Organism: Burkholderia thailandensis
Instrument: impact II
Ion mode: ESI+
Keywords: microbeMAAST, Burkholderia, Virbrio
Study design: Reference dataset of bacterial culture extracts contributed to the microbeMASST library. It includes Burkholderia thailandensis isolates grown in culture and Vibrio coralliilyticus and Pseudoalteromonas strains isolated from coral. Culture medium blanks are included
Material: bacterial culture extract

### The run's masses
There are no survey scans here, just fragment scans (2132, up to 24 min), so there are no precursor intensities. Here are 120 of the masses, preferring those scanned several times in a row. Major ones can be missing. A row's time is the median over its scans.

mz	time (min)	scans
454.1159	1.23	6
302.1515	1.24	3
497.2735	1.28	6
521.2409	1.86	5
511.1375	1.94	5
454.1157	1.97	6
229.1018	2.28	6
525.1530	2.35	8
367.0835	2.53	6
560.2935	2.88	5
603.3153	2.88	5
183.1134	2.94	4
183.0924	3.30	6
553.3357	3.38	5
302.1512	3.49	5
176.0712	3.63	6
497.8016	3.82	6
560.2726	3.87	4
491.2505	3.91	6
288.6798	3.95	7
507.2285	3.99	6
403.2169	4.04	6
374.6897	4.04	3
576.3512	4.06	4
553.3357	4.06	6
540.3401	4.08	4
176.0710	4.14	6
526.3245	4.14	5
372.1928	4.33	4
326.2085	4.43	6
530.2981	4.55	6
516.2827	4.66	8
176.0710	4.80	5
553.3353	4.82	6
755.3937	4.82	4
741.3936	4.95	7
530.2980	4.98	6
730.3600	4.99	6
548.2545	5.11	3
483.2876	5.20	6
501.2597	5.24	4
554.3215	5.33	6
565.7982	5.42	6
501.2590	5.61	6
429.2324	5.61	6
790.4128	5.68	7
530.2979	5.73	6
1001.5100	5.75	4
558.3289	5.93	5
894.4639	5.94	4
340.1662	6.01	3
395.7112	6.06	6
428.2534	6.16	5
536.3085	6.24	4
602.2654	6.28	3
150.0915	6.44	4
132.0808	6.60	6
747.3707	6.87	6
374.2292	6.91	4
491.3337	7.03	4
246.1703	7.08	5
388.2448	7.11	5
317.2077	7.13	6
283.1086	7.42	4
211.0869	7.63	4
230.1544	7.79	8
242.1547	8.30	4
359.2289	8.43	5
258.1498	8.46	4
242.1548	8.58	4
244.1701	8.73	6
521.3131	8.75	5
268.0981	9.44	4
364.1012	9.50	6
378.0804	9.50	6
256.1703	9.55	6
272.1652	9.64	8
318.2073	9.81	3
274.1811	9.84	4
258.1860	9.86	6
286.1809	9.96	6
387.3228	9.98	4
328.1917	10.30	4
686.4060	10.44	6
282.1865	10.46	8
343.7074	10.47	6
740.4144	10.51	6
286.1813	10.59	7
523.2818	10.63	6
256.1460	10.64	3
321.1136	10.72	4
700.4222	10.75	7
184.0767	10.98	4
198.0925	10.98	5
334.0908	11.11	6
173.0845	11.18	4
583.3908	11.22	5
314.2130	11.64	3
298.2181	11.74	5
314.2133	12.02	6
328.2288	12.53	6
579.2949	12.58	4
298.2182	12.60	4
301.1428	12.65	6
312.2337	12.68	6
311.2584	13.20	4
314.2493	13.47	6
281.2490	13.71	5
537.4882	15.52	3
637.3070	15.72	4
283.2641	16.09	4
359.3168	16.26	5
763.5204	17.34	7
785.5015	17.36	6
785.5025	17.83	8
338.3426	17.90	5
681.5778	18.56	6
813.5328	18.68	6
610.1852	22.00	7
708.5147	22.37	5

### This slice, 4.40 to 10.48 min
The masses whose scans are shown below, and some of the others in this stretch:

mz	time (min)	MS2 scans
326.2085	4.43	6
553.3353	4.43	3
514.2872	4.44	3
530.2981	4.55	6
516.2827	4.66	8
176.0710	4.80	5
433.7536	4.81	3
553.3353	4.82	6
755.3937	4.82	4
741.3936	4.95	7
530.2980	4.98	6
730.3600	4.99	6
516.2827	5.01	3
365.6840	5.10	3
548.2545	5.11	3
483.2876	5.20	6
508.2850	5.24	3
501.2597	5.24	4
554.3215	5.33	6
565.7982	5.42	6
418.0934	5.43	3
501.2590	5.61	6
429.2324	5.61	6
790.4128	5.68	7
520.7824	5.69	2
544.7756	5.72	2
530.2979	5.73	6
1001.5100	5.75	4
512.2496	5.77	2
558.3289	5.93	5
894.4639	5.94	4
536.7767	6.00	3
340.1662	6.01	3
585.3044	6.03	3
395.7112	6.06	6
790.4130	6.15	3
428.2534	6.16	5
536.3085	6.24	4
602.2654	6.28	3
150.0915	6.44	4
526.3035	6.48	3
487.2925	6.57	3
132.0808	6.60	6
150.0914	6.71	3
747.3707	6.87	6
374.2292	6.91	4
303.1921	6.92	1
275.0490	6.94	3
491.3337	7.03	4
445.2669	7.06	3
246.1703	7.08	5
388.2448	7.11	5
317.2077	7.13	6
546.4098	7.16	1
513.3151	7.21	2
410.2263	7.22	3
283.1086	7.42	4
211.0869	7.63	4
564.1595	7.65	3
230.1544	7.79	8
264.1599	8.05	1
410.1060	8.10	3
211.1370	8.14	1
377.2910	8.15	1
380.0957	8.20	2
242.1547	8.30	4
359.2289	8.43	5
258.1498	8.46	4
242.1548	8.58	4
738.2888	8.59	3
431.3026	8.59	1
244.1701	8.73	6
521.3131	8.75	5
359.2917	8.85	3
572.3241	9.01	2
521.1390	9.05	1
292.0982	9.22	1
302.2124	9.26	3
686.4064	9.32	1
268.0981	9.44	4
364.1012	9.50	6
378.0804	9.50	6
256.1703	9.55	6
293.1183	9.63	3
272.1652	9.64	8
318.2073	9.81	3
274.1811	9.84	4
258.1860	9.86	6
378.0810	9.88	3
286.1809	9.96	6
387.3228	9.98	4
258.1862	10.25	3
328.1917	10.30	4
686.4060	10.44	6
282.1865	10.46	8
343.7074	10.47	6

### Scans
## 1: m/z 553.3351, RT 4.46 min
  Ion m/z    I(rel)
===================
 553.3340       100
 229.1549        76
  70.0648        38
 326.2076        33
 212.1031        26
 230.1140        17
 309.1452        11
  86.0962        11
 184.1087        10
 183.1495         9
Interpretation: Likely formula C26H44N6O7 ([M+H]+, ion C26H45N6O7+).
Assigned peaks: 553.3340 C26H45N6O7+ (precursor) | 326.2076 C16H28N3O4+ | 309.1452 C15H21N2O5+ | 230.1140 C9H16N3O4+ | 229.1549 C11H21N2O3+ | 212.1031 C9H14N3O3+ | 184.1087 C8H14N3O2+ | 183.1495 C10H19N2O+ | 86.0962 C5H12N+ | 70.0648 C4H8N+

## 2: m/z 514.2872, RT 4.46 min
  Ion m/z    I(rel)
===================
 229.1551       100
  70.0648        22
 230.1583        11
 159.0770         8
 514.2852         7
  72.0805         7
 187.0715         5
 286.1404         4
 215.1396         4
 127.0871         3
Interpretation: Likely formula C23H39N5O8 ([M+H]+, ion C23H40N5O8+).
Assigned peaks: 514.2852 C23H40N5O8+ (precursor) | 286.1404 C12H20N3O5+ | 229.1551 C11H21N2O3+ | 187.0715 C7H11N2O4+ | 159.0770 C6H11N2O3+ | 72.0805 C4H10N+ | 70.0648 C4H8N+

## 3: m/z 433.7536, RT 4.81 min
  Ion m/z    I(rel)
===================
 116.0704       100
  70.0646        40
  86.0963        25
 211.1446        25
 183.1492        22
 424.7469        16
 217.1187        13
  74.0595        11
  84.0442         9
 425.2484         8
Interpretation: Low-mass fragments fit 116.0704 C5H10NO2+, 86.0963 C5H12N+, 84.0442 C4H6NO+, 74.0595 C3H8NO+, 70.0646 C4H8N+. Often a marker: 86.0963 (leucine or isoleucine immonium), 70.0646 (proline immonium); isomers are possible. Formula: undetermined. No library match.

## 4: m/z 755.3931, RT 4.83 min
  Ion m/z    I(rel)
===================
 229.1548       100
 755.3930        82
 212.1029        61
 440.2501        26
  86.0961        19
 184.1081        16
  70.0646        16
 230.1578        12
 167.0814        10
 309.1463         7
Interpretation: Likely formula C33H54N8O12 ([M+H]+, ion C33H55N8O12+).
Assigned peaks: 755.3930 C33H55N8O12+ (precursor) | 229.1548 C11H21N2O3+ | 212.1029 C9H14N3O3+ | 184.1081 C8H14N3O2+ | 167.0814 C8H11N2O2+ | 86.0961 C5H12N+ | 70.0646 C4H8N+

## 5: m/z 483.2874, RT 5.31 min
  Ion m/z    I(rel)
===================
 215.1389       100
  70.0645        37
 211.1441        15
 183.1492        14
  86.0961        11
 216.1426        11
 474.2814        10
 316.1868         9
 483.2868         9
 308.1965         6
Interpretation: Low-mass fragments fit 86.0961 C5H12N+, 70.0645 C4H8N+. Often a marker: 70.0645 (proline immonium); isomers are possible. Formula: undetermined. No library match.

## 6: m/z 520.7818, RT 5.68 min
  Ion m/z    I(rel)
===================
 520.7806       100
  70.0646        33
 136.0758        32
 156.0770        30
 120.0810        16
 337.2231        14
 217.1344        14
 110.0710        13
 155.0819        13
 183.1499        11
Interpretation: Low-mass fragments fit 120.0810 C8H10N+, 110.0710 C5H8N3+, 70.0646 C4H8N+. Often a marker: 120.0810 (phenylalanine immonium), 110.0710 (histidine immonium), 70.0646 (proline immonium); isomers are possible. Formula: undetermined. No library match.

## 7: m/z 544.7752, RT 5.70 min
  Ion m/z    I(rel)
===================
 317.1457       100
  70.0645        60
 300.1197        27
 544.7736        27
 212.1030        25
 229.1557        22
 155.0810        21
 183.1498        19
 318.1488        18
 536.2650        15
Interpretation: Low-mass fragments fit 70.0645 C4H8N+. Often a marker: 70.0645 (proline immonium); isomers are possible. Formula: undetermined. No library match.

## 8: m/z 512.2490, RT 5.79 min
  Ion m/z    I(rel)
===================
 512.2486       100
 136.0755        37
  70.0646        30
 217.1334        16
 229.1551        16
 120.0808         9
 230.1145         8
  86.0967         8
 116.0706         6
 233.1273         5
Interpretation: Low-mass fragments fit 120.0808 C8H10N+, 116.0706 C5H10NO2+, 86.0967 C5H12N+, 70.0646 C4H8N+. Often a marker: 120.0808 (phenylalanine immonium), 86.0967 (leucine or isoleucine immonium), 70.0646 (proline immonium); isomers are possible. Formula: undetermined. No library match.

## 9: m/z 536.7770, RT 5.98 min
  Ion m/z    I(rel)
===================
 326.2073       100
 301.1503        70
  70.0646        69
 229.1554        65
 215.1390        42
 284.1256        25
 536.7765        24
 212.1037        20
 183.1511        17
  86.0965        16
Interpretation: Low-mass fragments fit 86.0965 C5H12N+, 70.0646 C4H8N+. Often a marker: 86.0965 (leucine or isoleucine immonium), 70.0646 (proline immonium); isomers are possible. Formula: undetermined. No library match.

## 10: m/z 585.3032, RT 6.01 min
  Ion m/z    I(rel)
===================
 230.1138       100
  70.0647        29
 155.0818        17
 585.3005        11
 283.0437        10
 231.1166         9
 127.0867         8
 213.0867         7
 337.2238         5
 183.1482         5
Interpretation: Low-mass fragments fit 127.0867 C6H11N2O+, 70.0647 C4H8N+. Often a marker: 70.0647 (proline immonium); isomers are possible. Candidate ion formulas, none certain: C28H45N2O11+ 0.10. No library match.

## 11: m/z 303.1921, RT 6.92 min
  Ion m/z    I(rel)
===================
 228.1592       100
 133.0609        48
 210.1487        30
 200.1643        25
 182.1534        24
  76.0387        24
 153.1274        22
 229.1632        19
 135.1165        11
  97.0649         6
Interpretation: Likely formula C14H26N2O5 ([M+H]+, ion C14H27N2O5+).
Assigned peaks: 228.1592 C12H22NO3+ (C2H5NO2 lost) | 210.1487 C12H20NO2+ (C2H7NO3 lost) | 200.1643 C11H22NO2+ | 182.1534 C11H20NO+ | 153.1274 C10H17O+ | 135.1165 C10H15+ | 133.0609 C4H9N2O3+ | 97.0649 C6H9O+ | 76.0387 C2H6NO2+
Candidates for C14H26N2O5 [M+H]+, with the chance of each: CCCCCCCC(O)CC(=O)NCC(=O)NCC(=O)O (in silico), p=0.21 | none of these, p=0.79

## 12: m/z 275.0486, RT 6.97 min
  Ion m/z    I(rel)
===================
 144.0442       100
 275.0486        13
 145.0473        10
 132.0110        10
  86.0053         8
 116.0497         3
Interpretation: Likely formula C13H10N2O3S ([M+H]+, ion C13H11N2O3S+).
Assigned peaks: 275.0486 C13H11N2O3S+ (precursor) | 144.0442 C9H6NO+ | 132.0110 C4H6NO2S+ | 86.0053 C3H4NS+
Candidates for C13H10N2O3S [M+H]+, with the chance of each: Indolokine A4, O=C(C1=NC(C(=O)O)CS1)c1c[nH]c2ccccc12, p=0.49 | none of these, p=0.51

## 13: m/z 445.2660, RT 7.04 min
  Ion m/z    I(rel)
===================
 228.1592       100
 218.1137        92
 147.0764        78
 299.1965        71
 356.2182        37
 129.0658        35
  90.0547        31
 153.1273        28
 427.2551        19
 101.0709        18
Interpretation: Likely formula C20H36N4O7 ([M+H]+, ion C20H37N4O7+).
Assigned peaks: 427.2551 C20H35N4O6+ (H2O lost) | 356.2182 C17H30N3O5+ (C3H7NO2 lost) | 299.1965 C15H27N2O4+ | 228.1592 C12H22NO3+ | 218.1137 C8H16N3O4+ | 153.1273 C10H17O+ | 147.0764 C5H11N2O3+ | 129.0658 C5H9N2O2+ | 101.0709 C4H9N2O+ | 90.0547 C3H8NO2+
Candidates for C20H36N4O7 [M+H]+, with the chance of each: CCCCCCCC(O)CC(=O)NCC(=O)NC(C)C(=O)NCC(=O)NC(C)C(=O)O (in silico), p=0.15 | none of these, p=0.85

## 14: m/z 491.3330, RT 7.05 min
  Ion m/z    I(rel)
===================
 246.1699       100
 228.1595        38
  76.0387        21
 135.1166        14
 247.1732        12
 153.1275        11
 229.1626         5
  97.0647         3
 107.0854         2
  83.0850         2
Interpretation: Composition C24H47N2O8+; not identified further.
Assigned peaks: 246.1699 C12H24NO4+ | 228.1595 C12H22NO3+ | 153.1275 C10H17O+ | 135.1166 C10H15+ | 76.0387 C2H6NO2+

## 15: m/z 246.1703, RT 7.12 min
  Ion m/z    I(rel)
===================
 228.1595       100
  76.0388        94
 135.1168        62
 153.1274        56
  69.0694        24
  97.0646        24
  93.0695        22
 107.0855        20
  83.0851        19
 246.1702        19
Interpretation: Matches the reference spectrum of 3-hydroxydecanoyl glycine. Formula C12H23NO4, ion [M+H]+, structure CCCCCCCC(O)CC(=O)NCC(=O)O.
Assigned peaks: 246.1702 C12H24NO4+ (precursor) | 228.1595 C12H22NO3+ (H2O lost) | 153.1274 C10H17O+ (C2H7NO3 lost) | 135.1168 C10H15+ | 107.0855 C8H11+ | 97.0646 C6H9O+ | 93.0695 C7H9+ | 83.0851 C6H11+ | 76.0388 C2H6NO2+ | 69.0694 C5H9+

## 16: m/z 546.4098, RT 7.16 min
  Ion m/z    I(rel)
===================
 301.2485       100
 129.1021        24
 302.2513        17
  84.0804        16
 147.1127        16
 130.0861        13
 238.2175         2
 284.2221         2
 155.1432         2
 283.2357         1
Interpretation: Low-mass fragments fit 147.1127 C6H15N2O2+, 84.0804 C5H10N+. Often a marker: 84.0804 (lysine or pipecolate immonium); isomers are possible. Formula: undetermined. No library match.

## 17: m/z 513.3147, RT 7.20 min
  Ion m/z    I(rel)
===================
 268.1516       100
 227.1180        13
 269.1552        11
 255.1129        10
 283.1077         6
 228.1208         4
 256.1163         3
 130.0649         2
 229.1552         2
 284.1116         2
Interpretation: Likely formula C12H23NO4 ([2M+Na]+, ion C24H46N2NaO8+). This ion alone may not settle the call.
Assigned peaks: 268.1516 C12H23NNaO4+ | 255.1129 C15H15N2O2+ | 227.1180 C14H15N2O+

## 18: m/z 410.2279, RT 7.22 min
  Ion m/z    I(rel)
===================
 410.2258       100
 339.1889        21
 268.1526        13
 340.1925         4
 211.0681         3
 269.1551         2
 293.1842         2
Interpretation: Likely formula C18H33N3O6 ([M+Na]+, ion C18H33N3NaO6+).
Assigned peaks: 410.2258 C18H33N3NaO6+ (precursor) | 339.1889 C15H28N2NaO5+ (C3H5NO lost) | 293.1842 C14H26N2NaO3+ | 268.1526 C12H23NNaO4+ | 211.0681 C7H12N2NaO4+

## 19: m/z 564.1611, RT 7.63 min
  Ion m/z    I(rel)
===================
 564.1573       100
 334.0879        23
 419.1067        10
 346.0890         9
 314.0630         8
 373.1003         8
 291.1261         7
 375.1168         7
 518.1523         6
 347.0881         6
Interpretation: Losses from the precursor: CH2O2 to 518.1523. Candidate ion formulas, none certain: C21H31N3O13P+ 0.16. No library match.

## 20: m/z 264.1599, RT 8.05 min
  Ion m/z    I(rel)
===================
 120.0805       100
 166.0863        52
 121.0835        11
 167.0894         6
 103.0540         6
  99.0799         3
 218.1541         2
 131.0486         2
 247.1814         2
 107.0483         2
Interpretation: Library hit: Phe-C6:0; C15H21NO3; [M+H]+; CCCCCC(=O)NC(Cc1ccccc1)C(=O)O.
Assigned peaks: 218.1541 C14H20NO+ (CH2O2 lost) | 166.0863 C9H12NO2+ (piece *NC(Cc1ccccc1)C(=O)O) | 131.0486 C9H7O+ | 120.0805 C8H10N+ phenylalanine immonium | 103.0540 C8H7+ | 99.0799 C6H11O+ (piece *C(=O)CCCCC)

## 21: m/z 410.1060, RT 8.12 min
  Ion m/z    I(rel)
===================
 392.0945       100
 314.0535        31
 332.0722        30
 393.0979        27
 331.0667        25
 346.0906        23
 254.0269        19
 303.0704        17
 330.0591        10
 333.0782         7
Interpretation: Losses from the precursor: H2O to 392.0945. Candidate ion formulas, none certain: C20H19F3NO3S+ 0.22. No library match.

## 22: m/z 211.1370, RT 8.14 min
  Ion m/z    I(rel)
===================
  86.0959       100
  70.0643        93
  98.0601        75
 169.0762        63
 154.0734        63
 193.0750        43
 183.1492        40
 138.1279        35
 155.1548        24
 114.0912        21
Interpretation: Formula: undetermined. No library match.

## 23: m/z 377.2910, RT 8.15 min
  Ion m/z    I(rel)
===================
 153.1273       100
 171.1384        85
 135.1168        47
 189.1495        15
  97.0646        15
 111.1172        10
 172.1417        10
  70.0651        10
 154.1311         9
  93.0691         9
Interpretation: Composition C20H41O6+; not identified further.
Assigned peaks: 189.1495 C10H21O3+ | 171.1384 C10H19O2+ | 153.1273 C10H17O+ | 135.1168 C10H15+ | 111.1172 C8H15+ | 97.0646 C6H9O+ | 93.0691 C7H9+

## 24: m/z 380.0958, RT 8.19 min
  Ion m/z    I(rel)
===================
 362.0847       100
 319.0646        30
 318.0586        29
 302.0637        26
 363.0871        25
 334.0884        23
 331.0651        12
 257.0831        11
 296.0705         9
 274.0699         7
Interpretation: Likely formula C21H17NO4S ([M+H]+, ion C21H18NO4S+).
Assigned peaks: 362.0847 C21H16NO3S+ (H2O lost) | 334.0884 C20H16NO2S+ (CH2O2 lost) | 331.0651 C20H13NO2S+• | 319.0646 C19H13NO2S+• | 318.0586 C19H12NO2S+ (C2H6O2 lost) | 302.0637 C19H12NOS+ (C2H6O3 lost) | 274.0699 C18H12NS+ | 257.0831 C18H11NO+•

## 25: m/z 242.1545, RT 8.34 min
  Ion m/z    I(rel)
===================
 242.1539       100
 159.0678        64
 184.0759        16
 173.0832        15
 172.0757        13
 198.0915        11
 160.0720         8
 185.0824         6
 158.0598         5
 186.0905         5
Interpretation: Composition C16H20NO+; not identified further.
Assigned peaks: 242.1539 C16H20NO+ (precursor) | 198.0915 C13H12NO+ (C3H8 lost) | 186.0905 C12H12NO+ (C4H8 lost) | 184.0759 C12H10NO+ (C4H10 lost) | 173.0832 C11H11NO+• | 172.0757 C11H10NO+ (C5H10 lost) | 159.0678 C10H9NO+• | 158.0598 C10H8NO+ (C6H12 lost)

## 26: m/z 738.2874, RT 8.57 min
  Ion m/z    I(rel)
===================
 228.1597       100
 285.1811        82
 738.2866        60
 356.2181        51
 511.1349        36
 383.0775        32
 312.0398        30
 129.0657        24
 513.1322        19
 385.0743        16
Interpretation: Level 4: C29H47N5O15S | [M+H]+.
Assigned peaks: 738.2866 C29H48N5O15S+ (precursor) | 511.1349 C17H27N4O12S+ | 356.2181 C17H30N3O5+ | 285.1811 C14H25N2O4+ | 228.1597 C12H22NO3+ | 129.0657 C5H9N2O2+

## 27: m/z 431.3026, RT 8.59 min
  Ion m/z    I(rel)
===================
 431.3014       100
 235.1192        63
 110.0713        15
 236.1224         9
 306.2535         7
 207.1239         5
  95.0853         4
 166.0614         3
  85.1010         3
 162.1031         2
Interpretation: Low-mass fragments fit 95.0853 C7H11+. Candidate ion formulas, none certain: C24H39N4O3+ 0.41. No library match.

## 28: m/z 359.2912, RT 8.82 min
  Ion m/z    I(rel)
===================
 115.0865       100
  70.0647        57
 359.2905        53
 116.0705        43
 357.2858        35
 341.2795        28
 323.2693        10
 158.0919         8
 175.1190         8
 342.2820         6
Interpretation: [M+H]+ of C19H38N2O4; probably 3-hydroxytetradecanoyl ornithine, CCCCCCCCCCCC(O)CC(=O)NC(CCCN)C(=O)O or a near isomer.
Assigned peaks: 341.2795 C19H37N2O3+ (H2O lost) | 323.2693 C19H35N2O2+ (2 H2O lost) | 116.0705 C5H10NO2+ | 115.0865 C5H11N2O+ | 70.0647 C4H8N+

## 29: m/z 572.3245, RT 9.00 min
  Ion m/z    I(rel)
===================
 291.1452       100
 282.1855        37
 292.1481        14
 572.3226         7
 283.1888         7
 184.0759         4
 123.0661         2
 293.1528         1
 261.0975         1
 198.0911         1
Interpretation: Candidate ion formulas, none certain: C29H50NO8S+ 0.21. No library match.

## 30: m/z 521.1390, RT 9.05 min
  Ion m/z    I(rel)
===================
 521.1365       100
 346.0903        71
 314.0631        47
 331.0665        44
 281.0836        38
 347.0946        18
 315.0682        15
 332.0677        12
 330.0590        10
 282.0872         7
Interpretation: Candidate ion formulas, none certain: C27H25N2O7S+ 0.09. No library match.

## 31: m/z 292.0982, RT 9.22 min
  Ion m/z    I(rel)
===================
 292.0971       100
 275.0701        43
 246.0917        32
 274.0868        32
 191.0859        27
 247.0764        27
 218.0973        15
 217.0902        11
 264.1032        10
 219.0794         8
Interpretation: Likely formula C18H13NO3 ([M+H]+, ion C18H14NO3+).
Assigned peaks: 292.0971 C18H14NO3+ (precursor) | 275.0701 C18H11O3+ (NH3 lost) | 274.0868 C18H12NO2+ (H2O lost) | 264.1032 C17H14NO2+ (CO lost) | 247.0764 C17H11O2+ (CH3NO lost) | 246.0917 C17H12NO+ (CH2O2 lost) | 219.0794 C16H11O+ (C2H3NO2 lost) | 218.0973 C16H12N+ (C2H2O3 lost) | 191.0859 C15H11+

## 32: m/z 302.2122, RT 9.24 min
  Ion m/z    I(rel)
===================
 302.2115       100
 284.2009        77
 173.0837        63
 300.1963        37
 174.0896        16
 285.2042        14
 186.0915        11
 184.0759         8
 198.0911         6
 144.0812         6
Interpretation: Likely formula C19H27NO2 ([M+H]+, ion C19H28NO2+).
Assigned peaks: 302.2115 C19H28NO2+ (precursor) | 284.2009 C19H26NO+ (H2O lost) | 186.0915 C12H12NO+ | 173.0837 C11H11NO+• | 144.0812 C10H10N+
Candidates for C19H27NO2 [M+H]+, with the chance of each: CCCCCCCCCc1c(C)c(O)c2ccccc2[n+]1[O-], p=0.26 | Cc1c(CCCCCCCCCO)[nH]c2ccccc2c1=O (in silico), p=0.04 | none of these, p=0.70

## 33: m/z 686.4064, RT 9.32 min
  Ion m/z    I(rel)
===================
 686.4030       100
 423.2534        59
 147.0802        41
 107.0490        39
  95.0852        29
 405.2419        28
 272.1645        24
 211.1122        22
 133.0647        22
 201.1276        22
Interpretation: Candidate ion formulas, none certain: C35H61NO10P+ 0.60; C42H56NO7+ 0.23. Top candidate: [M+H]+ of C35H60NO10P. If C35H61NO10P+: peaks explained: 405.2419 C20H38O6P+, 272.1645 C17H22NO2+, 211.1122 C15H15O+, 201.1276 C14H17O+, 147.0802 C10H11O+, 133.0647 C9H9O+, 107.0490 C7H7O+, 95.0852 C7H11+. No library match.

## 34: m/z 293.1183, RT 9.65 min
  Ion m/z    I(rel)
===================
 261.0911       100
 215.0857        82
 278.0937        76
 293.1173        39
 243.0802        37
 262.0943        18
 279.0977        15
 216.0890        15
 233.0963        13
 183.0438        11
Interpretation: Composition C19H17O3+; not identified further.
Assigned peaks: 293.1173 C19H17O3+ (precursor) | 278.0937 C18H14O3+• | 261.0911 C18H13O2+ (CH4O lost) | 243.0802 C18H11O+ | 233.0963 C17H13O+ (C2H4O2 lost) | 215.0857 C17H11+ (C2H6O3 lost) | 183.0438 C12H7O2+

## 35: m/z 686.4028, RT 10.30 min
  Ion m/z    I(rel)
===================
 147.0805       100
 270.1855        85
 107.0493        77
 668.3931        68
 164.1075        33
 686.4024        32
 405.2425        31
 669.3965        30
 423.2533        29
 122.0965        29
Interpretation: Low-mass fragments fit 164.1075 C10H14NO+, 122.0965 C8H12N+, 107.0493 C7H7O+. Candidate ion formulas, none certain: C37H56N3O9+ 0.22. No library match.

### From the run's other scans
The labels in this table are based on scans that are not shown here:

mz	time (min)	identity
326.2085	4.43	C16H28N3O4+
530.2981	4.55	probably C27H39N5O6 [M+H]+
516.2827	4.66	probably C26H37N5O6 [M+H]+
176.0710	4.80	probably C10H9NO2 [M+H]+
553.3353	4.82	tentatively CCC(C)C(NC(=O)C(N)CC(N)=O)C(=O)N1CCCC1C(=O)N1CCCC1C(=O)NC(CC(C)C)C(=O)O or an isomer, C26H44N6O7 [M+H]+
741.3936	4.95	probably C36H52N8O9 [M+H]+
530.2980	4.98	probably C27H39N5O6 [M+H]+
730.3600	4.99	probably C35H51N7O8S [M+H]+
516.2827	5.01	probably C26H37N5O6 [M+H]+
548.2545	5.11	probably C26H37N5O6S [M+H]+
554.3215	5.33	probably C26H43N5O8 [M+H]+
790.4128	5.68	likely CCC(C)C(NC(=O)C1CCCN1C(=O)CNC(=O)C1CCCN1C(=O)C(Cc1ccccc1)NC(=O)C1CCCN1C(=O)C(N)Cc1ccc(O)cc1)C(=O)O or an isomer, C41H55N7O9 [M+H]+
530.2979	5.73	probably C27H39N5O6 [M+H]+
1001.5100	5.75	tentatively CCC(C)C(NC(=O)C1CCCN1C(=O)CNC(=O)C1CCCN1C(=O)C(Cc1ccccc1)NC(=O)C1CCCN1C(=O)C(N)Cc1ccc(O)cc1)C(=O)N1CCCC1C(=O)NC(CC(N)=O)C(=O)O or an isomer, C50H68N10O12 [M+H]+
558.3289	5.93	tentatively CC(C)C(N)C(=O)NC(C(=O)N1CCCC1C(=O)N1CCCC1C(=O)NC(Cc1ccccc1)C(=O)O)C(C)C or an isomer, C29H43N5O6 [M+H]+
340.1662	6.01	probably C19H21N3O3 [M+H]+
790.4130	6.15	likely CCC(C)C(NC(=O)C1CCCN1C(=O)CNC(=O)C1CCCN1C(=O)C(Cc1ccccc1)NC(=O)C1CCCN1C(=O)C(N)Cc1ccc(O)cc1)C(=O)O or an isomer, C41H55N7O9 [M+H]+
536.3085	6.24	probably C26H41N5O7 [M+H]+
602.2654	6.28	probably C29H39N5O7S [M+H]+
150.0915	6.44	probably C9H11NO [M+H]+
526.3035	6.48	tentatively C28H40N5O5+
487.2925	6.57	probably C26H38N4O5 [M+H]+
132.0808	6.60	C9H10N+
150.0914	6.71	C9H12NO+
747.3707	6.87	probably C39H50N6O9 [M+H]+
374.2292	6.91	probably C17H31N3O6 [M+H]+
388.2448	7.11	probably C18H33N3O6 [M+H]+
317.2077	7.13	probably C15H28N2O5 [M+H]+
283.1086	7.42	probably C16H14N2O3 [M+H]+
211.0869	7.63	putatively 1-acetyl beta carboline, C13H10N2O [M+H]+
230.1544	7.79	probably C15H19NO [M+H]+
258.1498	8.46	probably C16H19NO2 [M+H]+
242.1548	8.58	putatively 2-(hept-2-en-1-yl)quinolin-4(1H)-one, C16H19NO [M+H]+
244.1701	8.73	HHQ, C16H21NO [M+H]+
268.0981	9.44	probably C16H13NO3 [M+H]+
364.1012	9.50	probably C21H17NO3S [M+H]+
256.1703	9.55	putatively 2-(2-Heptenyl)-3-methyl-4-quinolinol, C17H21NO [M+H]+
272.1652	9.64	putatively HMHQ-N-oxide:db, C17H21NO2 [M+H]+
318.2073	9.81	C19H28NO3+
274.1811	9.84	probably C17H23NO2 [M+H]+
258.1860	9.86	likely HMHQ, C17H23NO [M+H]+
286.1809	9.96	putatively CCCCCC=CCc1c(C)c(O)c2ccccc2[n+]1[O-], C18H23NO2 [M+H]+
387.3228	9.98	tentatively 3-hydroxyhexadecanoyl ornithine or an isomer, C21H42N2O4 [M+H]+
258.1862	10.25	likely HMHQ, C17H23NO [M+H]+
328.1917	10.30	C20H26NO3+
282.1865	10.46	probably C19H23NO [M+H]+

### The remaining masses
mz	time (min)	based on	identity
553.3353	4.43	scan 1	probably C26H44N6O7 [M+H]+
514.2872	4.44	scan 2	probably C23H39N5O8 [M+H]+
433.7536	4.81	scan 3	unlabelled
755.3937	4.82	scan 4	probably C33H54N8O12 [M+H]+
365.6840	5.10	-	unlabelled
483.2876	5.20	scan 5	unlabelled
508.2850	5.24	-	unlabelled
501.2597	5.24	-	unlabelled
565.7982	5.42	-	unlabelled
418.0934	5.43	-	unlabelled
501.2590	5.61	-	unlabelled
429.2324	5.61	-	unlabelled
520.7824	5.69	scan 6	unlabelled
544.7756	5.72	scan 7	unlabelled
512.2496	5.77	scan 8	unlabelled
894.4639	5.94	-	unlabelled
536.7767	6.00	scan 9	unlabelled
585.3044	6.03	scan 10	unlabelled
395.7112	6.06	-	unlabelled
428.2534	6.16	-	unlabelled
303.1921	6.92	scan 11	probably C14H26N2O5 [M+H]+
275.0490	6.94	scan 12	probably C13H10N2O3S [M+H]+
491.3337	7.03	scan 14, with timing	probably [2M+H]+ of the molecule that gives 246.1703 (putatively 3-hydroxydecanoyl glycine)
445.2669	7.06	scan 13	probably C20H36N4O7 [M+H]+
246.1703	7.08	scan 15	putatively 3-hydroxydecanoyl glycine, C12H23NO4 [M+H]+
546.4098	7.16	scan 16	unlabelled
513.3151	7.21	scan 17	probably C12H23NO4 [2M+Na]+
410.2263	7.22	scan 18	probably C18H33N3O6 [M+Na]+
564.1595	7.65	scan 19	unlabelled
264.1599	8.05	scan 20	putatively Phe-C6:0, C15H21NO3 [M+H]+
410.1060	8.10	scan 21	unlabelled
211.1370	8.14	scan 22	unlabelled
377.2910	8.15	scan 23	C20H41O6+
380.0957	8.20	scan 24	probably C21H17NO4S [M+H]+
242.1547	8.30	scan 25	C16H20NO+
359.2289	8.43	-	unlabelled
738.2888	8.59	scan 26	probably C29H47N5O15S [M+H]+
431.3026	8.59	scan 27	unlabelled
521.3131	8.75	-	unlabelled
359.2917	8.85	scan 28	likely 3-hydroxytetradecanoyl ornithine or an isomer, C19H38N2O4 [M+H]+
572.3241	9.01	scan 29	unlabelled
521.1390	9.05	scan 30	unlabelled
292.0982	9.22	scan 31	probably C18H13NO3 [M+H]+
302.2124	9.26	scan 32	probably C19H27NO2 [M+H]+
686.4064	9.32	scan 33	unlabelled
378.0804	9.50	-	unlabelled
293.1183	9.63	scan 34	C19H17O3+
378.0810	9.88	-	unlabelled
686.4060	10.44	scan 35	unlabelled
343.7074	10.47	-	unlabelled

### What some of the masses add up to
- At 7.08 min, 2 masses probably come from one molecule, putatively 3-hydroxydecanoyl glycine (C12H23NO4): 246.1703 [M+H]+ and 491.3337 [2M+H]+.